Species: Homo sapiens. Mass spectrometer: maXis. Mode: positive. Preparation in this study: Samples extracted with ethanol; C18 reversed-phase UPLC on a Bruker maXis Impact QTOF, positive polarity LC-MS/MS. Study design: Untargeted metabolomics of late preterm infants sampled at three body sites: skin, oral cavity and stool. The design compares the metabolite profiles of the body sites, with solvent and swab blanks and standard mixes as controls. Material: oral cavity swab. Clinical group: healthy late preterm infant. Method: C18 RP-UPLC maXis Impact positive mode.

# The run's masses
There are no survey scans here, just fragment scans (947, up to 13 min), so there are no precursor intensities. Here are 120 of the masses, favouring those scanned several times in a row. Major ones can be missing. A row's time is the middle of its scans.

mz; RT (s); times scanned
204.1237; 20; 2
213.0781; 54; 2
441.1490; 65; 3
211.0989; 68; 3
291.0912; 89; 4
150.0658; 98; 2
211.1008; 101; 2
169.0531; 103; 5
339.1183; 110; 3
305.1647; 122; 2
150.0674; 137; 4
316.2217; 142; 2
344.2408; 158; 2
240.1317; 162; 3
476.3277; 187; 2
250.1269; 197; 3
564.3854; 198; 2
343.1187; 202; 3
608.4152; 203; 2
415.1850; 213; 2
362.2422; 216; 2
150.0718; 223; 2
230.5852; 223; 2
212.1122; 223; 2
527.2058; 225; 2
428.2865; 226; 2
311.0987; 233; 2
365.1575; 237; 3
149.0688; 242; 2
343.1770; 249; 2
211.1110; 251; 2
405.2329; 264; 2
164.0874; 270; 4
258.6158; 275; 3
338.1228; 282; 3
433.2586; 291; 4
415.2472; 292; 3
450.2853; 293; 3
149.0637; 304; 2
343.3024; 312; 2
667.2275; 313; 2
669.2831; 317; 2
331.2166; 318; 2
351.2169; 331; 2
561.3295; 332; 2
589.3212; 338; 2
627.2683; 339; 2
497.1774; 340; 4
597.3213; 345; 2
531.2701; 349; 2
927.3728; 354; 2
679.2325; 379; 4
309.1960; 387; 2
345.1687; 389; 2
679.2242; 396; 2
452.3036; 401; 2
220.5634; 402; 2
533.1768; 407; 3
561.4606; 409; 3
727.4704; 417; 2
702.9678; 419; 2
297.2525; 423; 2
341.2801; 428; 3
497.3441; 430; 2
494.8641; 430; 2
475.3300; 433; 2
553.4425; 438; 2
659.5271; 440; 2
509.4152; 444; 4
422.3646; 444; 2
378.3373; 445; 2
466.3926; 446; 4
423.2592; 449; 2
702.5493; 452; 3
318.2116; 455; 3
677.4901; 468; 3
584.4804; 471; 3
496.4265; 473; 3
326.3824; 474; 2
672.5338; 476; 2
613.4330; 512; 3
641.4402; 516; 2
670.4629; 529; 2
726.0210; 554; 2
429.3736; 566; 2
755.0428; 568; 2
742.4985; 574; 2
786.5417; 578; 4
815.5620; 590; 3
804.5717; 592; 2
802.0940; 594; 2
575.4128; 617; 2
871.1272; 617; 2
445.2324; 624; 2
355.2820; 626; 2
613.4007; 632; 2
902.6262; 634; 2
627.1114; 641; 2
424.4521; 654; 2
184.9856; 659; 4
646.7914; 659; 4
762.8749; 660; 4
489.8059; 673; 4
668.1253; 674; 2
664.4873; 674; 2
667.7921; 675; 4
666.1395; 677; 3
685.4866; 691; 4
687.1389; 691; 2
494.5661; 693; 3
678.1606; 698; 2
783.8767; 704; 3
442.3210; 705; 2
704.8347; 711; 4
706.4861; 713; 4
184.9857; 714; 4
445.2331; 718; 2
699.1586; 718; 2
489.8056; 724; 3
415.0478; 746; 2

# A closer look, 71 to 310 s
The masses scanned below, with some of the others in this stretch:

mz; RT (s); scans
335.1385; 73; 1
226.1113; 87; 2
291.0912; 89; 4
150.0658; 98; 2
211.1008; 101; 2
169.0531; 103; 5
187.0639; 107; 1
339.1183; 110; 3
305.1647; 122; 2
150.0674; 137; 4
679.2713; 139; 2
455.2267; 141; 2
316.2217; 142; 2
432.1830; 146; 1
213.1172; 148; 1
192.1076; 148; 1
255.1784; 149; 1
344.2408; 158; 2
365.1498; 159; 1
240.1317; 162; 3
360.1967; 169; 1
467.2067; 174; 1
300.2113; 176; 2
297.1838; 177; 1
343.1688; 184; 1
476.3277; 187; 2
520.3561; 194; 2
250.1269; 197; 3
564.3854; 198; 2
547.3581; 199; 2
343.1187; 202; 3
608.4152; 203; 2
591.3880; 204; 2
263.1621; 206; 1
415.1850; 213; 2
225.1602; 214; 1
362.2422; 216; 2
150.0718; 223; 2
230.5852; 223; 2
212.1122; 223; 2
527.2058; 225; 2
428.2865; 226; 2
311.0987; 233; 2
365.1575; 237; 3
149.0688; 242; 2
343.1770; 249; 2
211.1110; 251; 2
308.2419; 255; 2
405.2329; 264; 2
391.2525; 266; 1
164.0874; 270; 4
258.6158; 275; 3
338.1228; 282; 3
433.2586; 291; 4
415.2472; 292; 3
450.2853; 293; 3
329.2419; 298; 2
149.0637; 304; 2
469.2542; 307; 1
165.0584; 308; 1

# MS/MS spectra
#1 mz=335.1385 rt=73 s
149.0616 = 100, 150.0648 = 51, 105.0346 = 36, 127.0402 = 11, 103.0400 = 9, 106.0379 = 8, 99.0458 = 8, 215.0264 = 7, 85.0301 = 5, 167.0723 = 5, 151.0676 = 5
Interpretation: By mass alone: 99.0458 C5H7O2+, 85.0301 C4H5O2+.

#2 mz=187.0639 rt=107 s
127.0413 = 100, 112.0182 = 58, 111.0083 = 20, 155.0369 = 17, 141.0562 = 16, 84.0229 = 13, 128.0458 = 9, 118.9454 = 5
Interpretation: Losses from the precursor: CH4O to 155.0369, C2H4O2 to 127.0413.

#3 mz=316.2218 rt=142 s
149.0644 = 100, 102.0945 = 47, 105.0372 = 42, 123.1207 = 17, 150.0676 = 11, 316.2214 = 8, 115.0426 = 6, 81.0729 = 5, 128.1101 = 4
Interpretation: Best ion formula, uncertain: C15H30N3O4+. The call may need more than this one scan. Some main peaks are unassigned, so the spectrum may be mixed.

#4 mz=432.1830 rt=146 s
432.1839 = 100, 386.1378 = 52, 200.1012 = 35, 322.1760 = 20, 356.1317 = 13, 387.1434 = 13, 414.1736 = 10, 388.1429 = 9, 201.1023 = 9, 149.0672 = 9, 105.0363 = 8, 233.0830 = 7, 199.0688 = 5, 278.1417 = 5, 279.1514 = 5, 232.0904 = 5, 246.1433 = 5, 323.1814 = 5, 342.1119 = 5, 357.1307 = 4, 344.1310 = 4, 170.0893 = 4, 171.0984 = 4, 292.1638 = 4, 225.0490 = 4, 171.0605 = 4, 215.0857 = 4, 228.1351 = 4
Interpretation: Losses from the precursor: H2O to 414.1736, C2H6O to 386.1378.

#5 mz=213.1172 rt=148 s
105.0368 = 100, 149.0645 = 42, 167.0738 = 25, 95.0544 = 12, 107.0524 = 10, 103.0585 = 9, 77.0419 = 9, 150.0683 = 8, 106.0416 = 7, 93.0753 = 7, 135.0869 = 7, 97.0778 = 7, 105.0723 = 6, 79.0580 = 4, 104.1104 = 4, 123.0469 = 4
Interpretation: Losses from the precursor: C2H6O to 167.0738. By mass alone: 97.0778 C5H9N2+.

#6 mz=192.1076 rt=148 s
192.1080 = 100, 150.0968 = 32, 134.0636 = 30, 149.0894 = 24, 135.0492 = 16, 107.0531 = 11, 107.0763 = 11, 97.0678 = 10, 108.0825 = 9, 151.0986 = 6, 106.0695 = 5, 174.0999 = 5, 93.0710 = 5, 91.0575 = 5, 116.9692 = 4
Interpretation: Losses from the precursor: C2H2O to 150.0968.

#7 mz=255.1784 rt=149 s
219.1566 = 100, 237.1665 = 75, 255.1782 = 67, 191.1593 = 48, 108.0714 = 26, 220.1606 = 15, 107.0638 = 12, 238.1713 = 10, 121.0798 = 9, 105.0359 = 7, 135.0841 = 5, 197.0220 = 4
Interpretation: Losses from the precursor: H2O to 237.1665, 2 H2O to 219.1566.

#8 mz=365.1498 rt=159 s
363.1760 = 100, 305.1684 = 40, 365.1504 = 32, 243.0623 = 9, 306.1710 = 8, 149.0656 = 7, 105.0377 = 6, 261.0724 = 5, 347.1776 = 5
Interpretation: Best ion formula, uncertain: C19H22N2NaO4+. This ion alone may not settle the call. Some main peaks are unassigned, so the spectrum may be mixed.

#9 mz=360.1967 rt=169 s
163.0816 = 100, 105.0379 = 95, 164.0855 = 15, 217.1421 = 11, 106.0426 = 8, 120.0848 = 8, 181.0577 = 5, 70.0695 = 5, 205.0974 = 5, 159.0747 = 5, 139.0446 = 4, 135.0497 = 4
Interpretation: The ion is C16H30N3O4S+. This scan alone may not settle the call.

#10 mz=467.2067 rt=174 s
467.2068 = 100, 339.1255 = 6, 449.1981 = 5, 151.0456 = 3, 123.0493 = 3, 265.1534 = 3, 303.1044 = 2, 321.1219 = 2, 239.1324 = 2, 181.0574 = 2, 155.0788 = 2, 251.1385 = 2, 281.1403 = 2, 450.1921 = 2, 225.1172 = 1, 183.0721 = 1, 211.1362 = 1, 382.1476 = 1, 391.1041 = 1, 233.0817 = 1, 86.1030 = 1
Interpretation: Tentatively Vibegron, O=C(Nc1ccc(CC2CCC(C(O)c3ccccc3)N2)cc1)C1CCc2nccc(=O)n21 (C26H28N4O3, [M+Na]+). (p = 0.55).
Peak formulas, by exact mass: 155.0788 C5H12N2NaO2+; 181.0574 C6H10N2NaO3+; 239.1324 C14H15N4+; 382.1476 C25H20NO3+; 449.1981 C26H26N4NaO2+ loss of H2O; 467.2068 C26H28N4NaO3+ precursor
Structure candidates for C26H28N4O3 [M+Na]+, most likely first: Vibegron, O=C(Nc1ccc(CC2CCC(C(O)c3ccccc3)N2)cc1)C1CCc2nccc(=O)n21, p=0.55; other, p=0.45

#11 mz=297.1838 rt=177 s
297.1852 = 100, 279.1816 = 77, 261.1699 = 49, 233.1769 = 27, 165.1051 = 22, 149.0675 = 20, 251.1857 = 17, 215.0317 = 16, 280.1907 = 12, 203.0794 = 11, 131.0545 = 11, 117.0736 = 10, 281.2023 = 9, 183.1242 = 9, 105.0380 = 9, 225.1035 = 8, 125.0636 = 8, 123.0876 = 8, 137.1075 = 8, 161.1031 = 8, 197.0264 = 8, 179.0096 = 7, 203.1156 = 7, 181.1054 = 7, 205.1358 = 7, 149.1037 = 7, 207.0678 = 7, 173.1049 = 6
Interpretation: Best ion formula, uncertain: C15H25N2O4+. This scan alone may not settle the call. Some main peaks are unassigned, so the spectrum may be mixed.

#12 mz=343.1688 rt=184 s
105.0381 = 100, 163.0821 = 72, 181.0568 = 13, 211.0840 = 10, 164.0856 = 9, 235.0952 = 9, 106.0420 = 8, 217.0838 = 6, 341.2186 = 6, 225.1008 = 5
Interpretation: Best ion formula, uncertain: C19H23N2O4+. This scan alone may not settle the call. Some main peaks are unassigned, so the spectrum may be mixed.

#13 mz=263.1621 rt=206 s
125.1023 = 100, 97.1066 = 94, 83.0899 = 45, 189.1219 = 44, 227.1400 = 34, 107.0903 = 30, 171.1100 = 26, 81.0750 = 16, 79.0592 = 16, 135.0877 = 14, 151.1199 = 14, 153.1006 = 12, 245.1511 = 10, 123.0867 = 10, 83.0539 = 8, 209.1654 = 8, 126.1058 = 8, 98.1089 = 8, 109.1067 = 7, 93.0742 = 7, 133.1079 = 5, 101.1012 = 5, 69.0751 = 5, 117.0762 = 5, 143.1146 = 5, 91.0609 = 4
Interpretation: Losses from the precursor: H2O to 245.1511, 2 H2O to 227.1400.

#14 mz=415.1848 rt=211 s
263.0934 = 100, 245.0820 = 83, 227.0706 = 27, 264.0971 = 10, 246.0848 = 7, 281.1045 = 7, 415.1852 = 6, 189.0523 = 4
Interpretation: Candidate ion formulas, none certain: C22H27N2O6+, score 0.12.

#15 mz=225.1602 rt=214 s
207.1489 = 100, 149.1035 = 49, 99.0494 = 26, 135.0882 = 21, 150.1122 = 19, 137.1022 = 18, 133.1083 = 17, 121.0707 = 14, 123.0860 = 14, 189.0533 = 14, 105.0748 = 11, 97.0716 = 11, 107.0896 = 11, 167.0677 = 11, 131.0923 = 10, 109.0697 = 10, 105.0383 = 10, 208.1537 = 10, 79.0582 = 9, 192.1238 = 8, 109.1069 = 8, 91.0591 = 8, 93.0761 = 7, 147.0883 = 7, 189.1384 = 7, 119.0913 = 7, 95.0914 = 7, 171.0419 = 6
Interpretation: Losses from the precursor: H2O to 207.1489.

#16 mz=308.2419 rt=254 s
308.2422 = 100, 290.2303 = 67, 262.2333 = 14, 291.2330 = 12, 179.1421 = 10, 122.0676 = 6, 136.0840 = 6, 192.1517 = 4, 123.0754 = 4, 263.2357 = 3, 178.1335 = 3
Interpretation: Losses from the precursor: H2O to 290.2303. Candidate ion formulas, none certain: C15H34NO5+, score 0.72. If right, neutral C15H33NO5, [M+H]+. Under C15H34NO5+: assigned ions: 290.2303 C15H32NO4+, 179.1421 C12H19O+.

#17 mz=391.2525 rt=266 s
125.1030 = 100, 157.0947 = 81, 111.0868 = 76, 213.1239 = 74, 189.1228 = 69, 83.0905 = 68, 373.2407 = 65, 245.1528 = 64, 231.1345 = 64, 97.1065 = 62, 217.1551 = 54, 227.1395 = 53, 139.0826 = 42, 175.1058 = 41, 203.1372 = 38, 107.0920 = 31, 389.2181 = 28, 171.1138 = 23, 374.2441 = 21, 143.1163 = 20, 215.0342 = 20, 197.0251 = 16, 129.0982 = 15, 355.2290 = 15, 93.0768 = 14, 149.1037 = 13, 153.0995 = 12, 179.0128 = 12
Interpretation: Losses from the precursor: H2O to 373.2407, 2 H2O to 355.2290.

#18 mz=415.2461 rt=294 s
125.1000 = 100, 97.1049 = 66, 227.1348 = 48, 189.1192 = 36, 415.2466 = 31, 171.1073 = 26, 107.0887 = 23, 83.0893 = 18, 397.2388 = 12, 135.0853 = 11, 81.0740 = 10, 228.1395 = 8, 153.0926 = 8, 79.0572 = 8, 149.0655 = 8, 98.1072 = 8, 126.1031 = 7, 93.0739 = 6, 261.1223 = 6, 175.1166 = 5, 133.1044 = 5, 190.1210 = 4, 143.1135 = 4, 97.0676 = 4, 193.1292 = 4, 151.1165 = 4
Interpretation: Best ion formula, uncertain: C23H36NaO5+. This ion alone may not settle the call. Some main peaks are unassigned, so the spectrum may be mixed.

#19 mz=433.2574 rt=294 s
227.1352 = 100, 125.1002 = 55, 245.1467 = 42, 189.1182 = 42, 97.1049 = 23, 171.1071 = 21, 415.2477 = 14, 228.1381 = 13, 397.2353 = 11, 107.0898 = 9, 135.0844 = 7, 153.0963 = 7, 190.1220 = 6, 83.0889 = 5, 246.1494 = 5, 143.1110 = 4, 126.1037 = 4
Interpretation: Losses from the precursor: H2O to 415.2477, 2 H2O to 397.2353.

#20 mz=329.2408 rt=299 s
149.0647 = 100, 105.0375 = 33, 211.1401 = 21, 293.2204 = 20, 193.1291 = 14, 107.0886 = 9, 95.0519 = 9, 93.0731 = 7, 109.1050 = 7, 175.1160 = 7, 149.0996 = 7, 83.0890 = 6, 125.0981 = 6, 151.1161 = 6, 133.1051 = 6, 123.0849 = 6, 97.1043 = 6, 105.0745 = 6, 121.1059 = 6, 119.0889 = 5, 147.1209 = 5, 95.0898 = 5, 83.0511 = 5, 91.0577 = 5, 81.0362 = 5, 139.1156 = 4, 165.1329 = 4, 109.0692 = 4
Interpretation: Best ion formula, uncertain: C17H33N2O4+. The call may need more than this one scan. Some main peaks are unassigned, so the spectrum may be mixed.

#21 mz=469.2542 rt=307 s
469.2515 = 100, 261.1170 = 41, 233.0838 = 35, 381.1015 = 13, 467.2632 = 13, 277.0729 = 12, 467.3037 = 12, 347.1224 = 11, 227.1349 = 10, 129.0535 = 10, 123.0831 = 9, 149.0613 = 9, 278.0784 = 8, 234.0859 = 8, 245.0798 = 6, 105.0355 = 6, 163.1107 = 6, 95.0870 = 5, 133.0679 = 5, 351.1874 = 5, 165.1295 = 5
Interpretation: By mass alone: 165.1295 C11H17O+, 95.0870 C7H11+.

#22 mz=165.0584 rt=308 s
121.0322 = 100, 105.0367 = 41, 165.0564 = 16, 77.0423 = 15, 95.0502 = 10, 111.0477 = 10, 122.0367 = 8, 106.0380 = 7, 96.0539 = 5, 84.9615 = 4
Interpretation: Losses from the precursor: C2H4O2 to 105.0367. Candidate ion formulas, none certain: C6H13O3S+, score 0.60. If right, neutral C6H12O3S, [M+H]+. Under C6H13O3S+: fragments: 121.0322 C4H9O2S+, 105.0367 C4H9OS+, 95.0502 C6H7O+, 77.0423 C3H9S+.

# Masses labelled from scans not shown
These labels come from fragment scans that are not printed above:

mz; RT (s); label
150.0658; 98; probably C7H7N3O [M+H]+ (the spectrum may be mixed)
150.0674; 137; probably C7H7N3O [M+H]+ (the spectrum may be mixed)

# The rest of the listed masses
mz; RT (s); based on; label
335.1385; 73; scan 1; not assigned
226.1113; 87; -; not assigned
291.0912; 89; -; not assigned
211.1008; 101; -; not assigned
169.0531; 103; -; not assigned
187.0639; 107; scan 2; not assigned
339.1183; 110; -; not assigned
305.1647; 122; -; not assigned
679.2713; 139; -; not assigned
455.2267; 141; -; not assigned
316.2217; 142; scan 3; tentatively C15H30N3O4+ (the spectrum may be mixed)
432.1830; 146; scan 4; not assigned
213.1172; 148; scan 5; not assigned
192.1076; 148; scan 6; not assigned
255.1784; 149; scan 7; not assigned
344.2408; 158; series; likely an ethoxylated polymer, in a series with steps of C2H4O
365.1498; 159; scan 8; tentatively C19H22N2NaO4+ (the spectrum may be mixed)
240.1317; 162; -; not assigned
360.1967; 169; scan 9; probably C16H30N3O4S+
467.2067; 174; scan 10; tentatively Vibegron, C26H28N4O3 [M+Na]+
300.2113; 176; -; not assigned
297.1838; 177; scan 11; tentatively C15H25N2O4+ (the spectrum may be mixed)
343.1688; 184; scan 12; tentatively C19H23N2O4+ (the spectrum may be mixed)
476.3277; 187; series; likely an ethoxylated polymer, in a series with steps of C2H4O
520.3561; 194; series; likely an ethoxylated polymer, in a series with steps of C2H4O
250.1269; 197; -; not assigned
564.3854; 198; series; likely an ethoxylated polymer, in a series with steps of C2H4O
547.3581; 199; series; likely an ethoxylated polymer, in a series with steps of C2H4O
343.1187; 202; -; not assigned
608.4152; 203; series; likely an ethoxylated polymer, in a series with steps of C2H4O
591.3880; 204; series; likely an ethoxylated polymer, in a series with steps of C2H4O
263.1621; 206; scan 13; not assigned
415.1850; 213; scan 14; not assigned
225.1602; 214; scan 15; not assigned
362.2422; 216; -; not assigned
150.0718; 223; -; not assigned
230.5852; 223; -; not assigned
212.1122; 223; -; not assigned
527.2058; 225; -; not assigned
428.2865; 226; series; likely an ethoxylated polymer, in a series with steps of C2H4O
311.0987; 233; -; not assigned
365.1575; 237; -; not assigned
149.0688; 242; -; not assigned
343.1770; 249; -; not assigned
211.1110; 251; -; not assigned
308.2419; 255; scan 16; not assigned
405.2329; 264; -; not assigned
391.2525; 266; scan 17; not assigned
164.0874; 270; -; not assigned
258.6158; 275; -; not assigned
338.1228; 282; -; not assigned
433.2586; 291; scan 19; not assigned
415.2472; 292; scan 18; tentatively C23H36NaO5+ (the spectrum may be mixed)
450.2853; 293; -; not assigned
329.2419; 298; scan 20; tentatively C17H33N2O4+ (the spectrum may be mixed)
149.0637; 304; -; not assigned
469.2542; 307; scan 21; not assigned
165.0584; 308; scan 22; not assigned